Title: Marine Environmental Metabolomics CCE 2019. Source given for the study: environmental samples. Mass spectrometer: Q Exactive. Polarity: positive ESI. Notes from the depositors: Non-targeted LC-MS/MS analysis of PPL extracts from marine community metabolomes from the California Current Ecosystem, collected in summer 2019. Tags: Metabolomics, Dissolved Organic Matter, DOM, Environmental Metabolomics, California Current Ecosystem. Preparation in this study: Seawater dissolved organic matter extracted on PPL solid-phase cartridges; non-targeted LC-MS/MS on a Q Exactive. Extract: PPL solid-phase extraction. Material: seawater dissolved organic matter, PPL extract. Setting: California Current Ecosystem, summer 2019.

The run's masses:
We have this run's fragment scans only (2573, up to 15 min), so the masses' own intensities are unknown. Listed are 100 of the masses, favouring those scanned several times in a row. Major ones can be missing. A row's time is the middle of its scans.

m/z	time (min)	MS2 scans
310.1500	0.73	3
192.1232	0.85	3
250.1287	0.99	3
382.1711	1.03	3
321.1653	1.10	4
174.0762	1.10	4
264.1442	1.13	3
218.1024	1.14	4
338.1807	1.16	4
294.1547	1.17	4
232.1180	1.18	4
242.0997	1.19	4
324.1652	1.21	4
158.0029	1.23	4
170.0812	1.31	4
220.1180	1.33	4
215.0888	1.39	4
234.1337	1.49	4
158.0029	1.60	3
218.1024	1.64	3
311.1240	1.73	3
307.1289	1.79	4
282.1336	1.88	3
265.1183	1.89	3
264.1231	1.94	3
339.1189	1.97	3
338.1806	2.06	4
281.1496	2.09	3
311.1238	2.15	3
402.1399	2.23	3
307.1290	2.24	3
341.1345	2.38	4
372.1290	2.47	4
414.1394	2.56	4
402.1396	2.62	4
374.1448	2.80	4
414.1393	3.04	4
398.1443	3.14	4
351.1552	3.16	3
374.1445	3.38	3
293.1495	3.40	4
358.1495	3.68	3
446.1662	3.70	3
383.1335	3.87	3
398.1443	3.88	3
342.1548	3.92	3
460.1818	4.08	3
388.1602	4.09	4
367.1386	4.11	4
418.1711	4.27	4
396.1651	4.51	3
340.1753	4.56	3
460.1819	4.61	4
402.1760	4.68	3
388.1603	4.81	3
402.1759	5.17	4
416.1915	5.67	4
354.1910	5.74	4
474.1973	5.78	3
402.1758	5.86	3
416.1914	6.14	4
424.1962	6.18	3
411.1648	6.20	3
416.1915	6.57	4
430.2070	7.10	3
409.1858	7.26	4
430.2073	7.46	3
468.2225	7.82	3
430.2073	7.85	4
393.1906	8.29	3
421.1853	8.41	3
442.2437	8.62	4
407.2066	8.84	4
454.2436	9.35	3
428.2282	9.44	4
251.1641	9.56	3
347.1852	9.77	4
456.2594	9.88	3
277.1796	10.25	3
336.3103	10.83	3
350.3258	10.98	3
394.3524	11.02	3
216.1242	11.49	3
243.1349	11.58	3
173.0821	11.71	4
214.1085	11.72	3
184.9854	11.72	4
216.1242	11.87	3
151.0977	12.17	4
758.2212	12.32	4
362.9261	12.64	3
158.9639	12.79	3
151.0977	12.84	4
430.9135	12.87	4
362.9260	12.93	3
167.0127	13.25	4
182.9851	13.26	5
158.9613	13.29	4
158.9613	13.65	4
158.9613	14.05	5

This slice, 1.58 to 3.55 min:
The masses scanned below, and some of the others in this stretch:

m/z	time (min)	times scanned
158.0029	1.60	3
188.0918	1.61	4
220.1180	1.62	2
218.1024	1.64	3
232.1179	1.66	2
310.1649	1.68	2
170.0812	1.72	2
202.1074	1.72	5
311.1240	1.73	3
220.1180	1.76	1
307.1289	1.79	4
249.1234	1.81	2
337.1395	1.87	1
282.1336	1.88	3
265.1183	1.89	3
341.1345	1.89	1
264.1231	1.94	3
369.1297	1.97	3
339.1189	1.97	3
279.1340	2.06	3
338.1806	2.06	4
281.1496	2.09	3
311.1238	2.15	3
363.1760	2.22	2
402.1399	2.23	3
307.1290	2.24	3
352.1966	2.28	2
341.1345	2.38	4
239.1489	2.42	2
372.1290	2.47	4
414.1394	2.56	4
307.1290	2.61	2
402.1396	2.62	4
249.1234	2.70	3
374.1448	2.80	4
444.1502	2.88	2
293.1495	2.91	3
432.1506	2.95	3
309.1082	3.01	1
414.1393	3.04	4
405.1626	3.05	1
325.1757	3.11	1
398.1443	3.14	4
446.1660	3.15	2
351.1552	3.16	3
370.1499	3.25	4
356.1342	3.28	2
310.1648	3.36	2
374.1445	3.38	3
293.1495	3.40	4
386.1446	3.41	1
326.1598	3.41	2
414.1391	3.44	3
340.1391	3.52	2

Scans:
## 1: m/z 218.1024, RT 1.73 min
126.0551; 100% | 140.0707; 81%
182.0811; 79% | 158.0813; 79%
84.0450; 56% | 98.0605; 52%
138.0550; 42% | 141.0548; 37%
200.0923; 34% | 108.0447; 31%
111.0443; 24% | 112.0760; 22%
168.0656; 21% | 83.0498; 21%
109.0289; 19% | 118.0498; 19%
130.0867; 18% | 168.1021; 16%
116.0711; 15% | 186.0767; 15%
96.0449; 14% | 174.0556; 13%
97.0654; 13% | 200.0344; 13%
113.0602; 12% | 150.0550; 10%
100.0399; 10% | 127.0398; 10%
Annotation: Fragment formulas: 182.0811 C9H12NO3+, 140.0707 C7H10NO2+, 126.0551 C6H8NO2+. Ion formula C9H16NO5+; adduct and structure open.

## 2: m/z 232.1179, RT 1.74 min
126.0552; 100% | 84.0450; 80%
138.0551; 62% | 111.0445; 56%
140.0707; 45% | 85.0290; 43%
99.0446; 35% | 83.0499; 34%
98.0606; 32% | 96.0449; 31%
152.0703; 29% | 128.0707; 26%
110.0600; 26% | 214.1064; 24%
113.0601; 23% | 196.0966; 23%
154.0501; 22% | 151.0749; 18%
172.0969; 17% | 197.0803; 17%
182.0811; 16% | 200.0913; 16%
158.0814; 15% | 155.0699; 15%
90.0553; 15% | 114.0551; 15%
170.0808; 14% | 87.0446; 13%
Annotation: Ion formula C10H18NO5+; adduct and structure open.

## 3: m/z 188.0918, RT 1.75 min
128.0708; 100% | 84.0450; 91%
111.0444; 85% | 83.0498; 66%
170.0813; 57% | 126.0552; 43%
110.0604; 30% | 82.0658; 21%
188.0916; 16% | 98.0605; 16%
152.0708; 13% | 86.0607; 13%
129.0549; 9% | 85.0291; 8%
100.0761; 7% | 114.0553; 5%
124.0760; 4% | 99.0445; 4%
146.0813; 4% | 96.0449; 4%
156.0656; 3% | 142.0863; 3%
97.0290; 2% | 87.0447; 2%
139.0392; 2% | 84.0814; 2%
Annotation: Peaks explained: 170.0813 C8H12NO3+, 128.0708 C6H10NO2+, 126.0552 C6H8NO2+, 111.0444 C6H7O2+, 84.0450 C4H6NO+, 83.0498 C5H7O+. Ion formula C8H14NO4+; adduct and structure open. Possibly formed in the source.

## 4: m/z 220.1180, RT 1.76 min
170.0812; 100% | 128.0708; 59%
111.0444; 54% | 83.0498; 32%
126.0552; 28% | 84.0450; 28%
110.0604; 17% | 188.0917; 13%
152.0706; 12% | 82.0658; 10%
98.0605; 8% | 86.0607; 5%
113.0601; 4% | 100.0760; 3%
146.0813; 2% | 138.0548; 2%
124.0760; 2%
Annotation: Fragments: 170.0812 C8H12NO3+, 128.0708 C6H10NO2+, 126.0552 C6H8NO2+, 111.0444 C6H7O2+, 84.0450 C4H6NO+, 83.0498 C5H7O+. Ion formula C9H18NO5+; adduct and structure open. Likely class: Organooxygen compounds.

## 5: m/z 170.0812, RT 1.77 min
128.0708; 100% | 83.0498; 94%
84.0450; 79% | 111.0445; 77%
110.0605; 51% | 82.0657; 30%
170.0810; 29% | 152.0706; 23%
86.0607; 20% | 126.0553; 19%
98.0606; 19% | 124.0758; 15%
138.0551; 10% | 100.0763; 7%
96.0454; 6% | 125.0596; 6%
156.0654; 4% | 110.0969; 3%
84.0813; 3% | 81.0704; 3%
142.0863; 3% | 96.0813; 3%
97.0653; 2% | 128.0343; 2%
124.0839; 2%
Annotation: Peaks explained: 128.0708 C6H10NO2+, 83.0498 C5H7O+. Ion formula C8H12NO3+; adduct and structure open. Possibly formed in the source.

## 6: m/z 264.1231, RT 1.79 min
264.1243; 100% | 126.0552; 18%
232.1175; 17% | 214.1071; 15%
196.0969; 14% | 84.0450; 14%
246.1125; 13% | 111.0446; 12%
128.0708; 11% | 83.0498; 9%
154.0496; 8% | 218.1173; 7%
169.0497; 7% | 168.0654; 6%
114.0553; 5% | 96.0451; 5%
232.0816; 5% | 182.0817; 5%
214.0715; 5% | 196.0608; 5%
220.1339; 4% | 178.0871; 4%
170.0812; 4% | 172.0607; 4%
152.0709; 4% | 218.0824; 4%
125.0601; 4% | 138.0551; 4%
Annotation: Assigned ions: 214.1071 C10H16NO4+, 196.0969 C10H14NO3+, 126.0552 C6H8NO2+. Ion formula C14H18NO4+; adduct and structure open.

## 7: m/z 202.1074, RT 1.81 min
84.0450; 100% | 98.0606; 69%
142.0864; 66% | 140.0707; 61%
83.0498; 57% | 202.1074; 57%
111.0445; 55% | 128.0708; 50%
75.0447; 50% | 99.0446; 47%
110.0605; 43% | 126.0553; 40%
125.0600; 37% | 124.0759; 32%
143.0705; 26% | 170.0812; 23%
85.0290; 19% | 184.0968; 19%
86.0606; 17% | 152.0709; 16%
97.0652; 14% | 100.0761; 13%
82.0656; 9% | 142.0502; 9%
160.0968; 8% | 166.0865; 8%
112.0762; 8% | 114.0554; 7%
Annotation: Assigned product ions: 142.0864 C7H12NO2+, 140.0707 C7H10NO2+, 111.0445 C6H7O2+, 98.0606 C5H8NO+, 84.0450 C4H6NO+, 83.0498 C5H7O+. Ion formula C9H16NO4+; adduct and structure open. Possibly formed in the source.

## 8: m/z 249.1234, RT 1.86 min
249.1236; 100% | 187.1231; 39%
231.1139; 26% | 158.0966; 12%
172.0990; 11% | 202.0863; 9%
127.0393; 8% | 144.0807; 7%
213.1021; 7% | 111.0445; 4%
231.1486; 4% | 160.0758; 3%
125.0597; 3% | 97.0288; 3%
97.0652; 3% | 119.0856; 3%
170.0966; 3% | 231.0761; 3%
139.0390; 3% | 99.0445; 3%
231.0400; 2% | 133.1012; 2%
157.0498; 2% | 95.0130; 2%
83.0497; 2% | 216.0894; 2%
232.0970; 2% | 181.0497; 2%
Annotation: Peaks explained: 231.1139 C13H15N2O2+, 187.1231 C12H15N2+, 158.0966 C11H12N+. Ion formula C13H17N2O3+; adduct and structure open.

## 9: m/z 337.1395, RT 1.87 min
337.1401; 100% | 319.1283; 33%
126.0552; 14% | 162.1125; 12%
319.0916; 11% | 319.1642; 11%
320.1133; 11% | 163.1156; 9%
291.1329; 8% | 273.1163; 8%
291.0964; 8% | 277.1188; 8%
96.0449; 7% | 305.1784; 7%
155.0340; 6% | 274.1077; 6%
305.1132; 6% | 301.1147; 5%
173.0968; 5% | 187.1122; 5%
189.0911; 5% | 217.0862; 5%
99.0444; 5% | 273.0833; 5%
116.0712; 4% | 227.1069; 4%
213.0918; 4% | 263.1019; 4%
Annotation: Peaks explained: 319.1283 C16H19N2O5+, 162.1125 C7H16NO3+, 126.0552 C6H8NO2+. Best ion formula, uncertain: C16H21N2O6+.

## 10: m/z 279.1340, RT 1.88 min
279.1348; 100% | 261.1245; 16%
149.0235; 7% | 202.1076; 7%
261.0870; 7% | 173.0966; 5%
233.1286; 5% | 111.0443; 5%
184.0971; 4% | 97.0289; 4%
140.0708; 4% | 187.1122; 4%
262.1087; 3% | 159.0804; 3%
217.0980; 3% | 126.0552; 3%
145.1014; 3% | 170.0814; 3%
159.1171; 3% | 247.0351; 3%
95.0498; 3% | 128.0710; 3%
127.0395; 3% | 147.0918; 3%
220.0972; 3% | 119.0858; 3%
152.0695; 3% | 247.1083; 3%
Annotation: Ion formula C14H19N2O4+; adduct and structure open.

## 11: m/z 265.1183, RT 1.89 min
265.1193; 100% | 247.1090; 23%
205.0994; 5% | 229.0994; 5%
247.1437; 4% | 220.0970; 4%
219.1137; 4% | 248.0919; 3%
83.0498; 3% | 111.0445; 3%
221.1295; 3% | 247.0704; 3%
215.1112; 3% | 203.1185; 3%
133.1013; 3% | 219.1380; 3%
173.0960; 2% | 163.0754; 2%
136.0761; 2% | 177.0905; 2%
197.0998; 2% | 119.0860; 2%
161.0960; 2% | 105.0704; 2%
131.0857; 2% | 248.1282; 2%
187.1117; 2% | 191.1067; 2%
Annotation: Fragments: 247.1090 C13H15N2O3+, 220.0970 C12H14NO3+. Ion formula C13H17N2O4+; adduct and structure open.

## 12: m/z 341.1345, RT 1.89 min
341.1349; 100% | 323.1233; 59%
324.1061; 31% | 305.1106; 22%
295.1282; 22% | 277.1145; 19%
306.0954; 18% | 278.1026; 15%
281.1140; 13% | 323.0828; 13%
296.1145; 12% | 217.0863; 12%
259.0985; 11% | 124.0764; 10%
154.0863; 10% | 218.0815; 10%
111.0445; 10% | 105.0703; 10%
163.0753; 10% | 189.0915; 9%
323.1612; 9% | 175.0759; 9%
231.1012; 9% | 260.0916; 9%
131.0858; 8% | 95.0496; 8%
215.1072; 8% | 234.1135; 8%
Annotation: Assigned product ions: 323.1233 C15H19N2O6+, 296.1145 C14H18NO6+, 281.1140 C13H17N2O5+, 278.1026 C14H16NO5+. Ion formula C15H21N2O7+; adduct and structure open.

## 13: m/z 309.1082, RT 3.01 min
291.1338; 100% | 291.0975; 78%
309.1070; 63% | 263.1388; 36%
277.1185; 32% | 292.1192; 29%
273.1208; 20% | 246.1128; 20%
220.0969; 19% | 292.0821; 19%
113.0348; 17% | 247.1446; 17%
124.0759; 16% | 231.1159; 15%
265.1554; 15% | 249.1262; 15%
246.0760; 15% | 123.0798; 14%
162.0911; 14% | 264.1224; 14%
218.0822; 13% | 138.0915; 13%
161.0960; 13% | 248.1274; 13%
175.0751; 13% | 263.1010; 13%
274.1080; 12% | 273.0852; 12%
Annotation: Assigned product ions: 292.0821 C14H14NO6+, 291.0975 C14H15N2O5+, 246.0760 C13H12NO4+, 220.0969 C12H14NO3+, 124.0759 C7H10NO+, 113.0348 C4H5N2O2+. Best ion formula, uncertain: C14H17N2O6+.

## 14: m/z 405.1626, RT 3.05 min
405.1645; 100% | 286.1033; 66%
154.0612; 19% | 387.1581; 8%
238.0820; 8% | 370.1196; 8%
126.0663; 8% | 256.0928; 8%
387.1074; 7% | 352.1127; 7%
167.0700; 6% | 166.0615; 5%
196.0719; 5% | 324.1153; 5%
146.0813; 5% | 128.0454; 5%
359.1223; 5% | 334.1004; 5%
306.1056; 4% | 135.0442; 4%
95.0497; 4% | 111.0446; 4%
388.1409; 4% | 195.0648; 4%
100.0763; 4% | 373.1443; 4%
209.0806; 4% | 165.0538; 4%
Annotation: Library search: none. No formula scored well. Fragments with one fitting formula: 154.0612 C6H8N3O2+, 146.0813 C6H12NO3+, 126.0663 C5H8N3O+, 111.0446 C6H7O2+, 95.0497 C6H7O+.

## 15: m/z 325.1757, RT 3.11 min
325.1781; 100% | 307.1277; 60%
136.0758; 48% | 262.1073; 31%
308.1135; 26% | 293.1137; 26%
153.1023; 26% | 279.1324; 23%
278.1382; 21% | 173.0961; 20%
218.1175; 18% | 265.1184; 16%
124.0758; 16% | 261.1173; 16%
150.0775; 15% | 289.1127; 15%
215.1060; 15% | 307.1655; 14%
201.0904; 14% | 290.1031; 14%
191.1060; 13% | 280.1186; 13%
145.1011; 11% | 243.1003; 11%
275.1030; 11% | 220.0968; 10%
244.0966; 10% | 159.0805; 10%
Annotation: Reads as metal adduct ion.

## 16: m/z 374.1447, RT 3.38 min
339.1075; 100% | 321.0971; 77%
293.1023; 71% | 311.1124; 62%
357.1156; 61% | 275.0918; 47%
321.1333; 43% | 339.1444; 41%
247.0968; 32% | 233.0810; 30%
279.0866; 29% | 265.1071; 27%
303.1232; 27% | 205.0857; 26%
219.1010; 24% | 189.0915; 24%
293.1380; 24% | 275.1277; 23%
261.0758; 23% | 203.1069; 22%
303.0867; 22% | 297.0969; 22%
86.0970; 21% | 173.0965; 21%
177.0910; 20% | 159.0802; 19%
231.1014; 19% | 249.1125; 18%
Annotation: Fragment formulas: 339.1075 C16H19O8+, 321.0971 C16H17O7+, 311.1124 C15H19O7+, 293.1023 C15H17O6+, 275.0918 C15H15O5+, 247.0968 C14H15O4+. Ion formula C16H24NO9+; adduct and structure open.

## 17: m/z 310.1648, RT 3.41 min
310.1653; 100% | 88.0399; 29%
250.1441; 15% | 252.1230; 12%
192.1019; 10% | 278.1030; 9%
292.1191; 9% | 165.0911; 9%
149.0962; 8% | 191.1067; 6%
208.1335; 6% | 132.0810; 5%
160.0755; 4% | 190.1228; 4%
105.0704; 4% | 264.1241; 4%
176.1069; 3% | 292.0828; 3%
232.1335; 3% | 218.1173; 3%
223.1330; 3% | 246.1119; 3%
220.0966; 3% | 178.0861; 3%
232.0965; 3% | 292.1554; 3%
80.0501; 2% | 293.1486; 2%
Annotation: Fragments: 252.1230 C13H18NO4+, 250.1441 C14H20NO3+, 88.0399 C3H6NO2+. Ion formula C16H24NO5+; adduct and structure open.

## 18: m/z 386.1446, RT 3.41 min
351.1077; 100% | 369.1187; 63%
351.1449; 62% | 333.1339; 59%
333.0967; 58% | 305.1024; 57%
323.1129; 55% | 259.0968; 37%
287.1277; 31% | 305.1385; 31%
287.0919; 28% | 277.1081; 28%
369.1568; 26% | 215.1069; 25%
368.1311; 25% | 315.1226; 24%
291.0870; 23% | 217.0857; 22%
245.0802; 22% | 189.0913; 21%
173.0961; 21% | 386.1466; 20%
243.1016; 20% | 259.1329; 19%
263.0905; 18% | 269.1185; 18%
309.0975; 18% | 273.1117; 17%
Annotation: Assigned ions: 369.1187 C17H21O9+, 351.1077 C17H19O8+, 333.0967 C17H17O7+. C17H24NO9+; most likely C17H20O9 as [M+NH4]+. No structure assigned.

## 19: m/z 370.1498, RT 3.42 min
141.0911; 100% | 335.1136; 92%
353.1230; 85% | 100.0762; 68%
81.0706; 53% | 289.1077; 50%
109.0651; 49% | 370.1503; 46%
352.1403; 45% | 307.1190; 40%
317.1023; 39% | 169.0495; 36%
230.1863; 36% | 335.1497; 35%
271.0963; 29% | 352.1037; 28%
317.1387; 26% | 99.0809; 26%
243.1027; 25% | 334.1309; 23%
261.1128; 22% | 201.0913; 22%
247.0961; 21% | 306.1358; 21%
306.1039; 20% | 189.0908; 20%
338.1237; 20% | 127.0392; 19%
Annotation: Assigned ions: 335.1136 C17H19O7+, 141.0911 C8H13O2+. Ion formula C17H24NO8+; adduct and structure open.

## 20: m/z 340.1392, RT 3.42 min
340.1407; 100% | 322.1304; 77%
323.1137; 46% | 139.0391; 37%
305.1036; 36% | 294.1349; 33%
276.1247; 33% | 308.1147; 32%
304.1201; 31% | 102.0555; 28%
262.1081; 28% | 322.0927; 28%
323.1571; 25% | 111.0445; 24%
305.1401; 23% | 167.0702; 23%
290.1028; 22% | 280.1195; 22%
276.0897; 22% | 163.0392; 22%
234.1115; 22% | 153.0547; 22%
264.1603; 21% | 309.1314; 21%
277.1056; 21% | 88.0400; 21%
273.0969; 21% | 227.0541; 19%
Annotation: Peaks explained: 323.1137 C16H19O7+, 322.1304 C16H20NO6+. Ion formula C16H22NO7+; adduct and structure open.

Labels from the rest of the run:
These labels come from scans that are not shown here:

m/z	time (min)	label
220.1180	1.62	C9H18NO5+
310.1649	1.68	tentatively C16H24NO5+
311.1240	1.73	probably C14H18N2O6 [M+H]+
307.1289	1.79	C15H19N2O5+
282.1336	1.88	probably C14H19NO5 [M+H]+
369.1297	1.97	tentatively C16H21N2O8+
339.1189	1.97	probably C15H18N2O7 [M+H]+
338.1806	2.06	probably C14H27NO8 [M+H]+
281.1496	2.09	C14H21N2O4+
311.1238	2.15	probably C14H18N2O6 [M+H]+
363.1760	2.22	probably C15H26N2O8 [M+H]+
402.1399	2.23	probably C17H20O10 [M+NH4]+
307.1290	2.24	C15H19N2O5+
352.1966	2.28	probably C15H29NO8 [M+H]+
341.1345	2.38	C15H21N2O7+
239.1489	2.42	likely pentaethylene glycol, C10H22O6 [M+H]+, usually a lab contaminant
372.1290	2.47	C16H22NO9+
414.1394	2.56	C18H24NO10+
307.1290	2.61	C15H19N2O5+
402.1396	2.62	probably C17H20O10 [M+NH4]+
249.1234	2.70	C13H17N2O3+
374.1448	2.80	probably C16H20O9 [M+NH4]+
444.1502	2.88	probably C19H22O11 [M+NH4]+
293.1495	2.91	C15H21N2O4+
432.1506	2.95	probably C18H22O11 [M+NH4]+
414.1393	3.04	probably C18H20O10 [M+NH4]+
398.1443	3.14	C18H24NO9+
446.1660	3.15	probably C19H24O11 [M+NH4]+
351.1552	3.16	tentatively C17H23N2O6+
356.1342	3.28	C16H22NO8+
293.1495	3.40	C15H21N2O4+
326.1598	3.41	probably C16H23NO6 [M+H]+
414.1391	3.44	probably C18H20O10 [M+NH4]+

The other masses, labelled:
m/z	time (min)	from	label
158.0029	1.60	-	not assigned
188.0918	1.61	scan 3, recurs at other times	C8H14NO4+ (perhaps background, or a peak's tail)
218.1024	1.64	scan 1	C9H16NO5+
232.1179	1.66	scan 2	C10H18NO5+
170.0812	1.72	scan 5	C8H12NO3+
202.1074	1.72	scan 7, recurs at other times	C9H16NO4+ (perhaps background, or a peak's tail)
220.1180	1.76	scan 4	C9H18NO5+
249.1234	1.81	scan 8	C13H17N2O3+
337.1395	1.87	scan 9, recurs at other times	tentatively C16H21N2O6+ (perhaps background, or a peak's tail)
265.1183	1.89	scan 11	C13H17N2O4+
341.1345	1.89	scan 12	C15H21N2O7+
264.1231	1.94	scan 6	C14H18NO4+
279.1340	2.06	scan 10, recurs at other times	C14H19N2O4+ (perhaps background, or a peak's tail)
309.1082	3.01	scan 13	tentatively C14H17N2O6+
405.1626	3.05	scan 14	not assigned
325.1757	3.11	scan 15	probably a metal adduct ion
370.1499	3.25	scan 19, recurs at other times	C17H24NO8+ (perhaps background, or a peak's tail)
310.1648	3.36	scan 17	C16H24NO5+
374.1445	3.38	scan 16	C16H24NO9+
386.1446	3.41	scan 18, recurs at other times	probably C17H20O9 [M+NH4]+ (perhaps background, or a peak's tail)
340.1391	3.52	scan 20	C16H22NO7+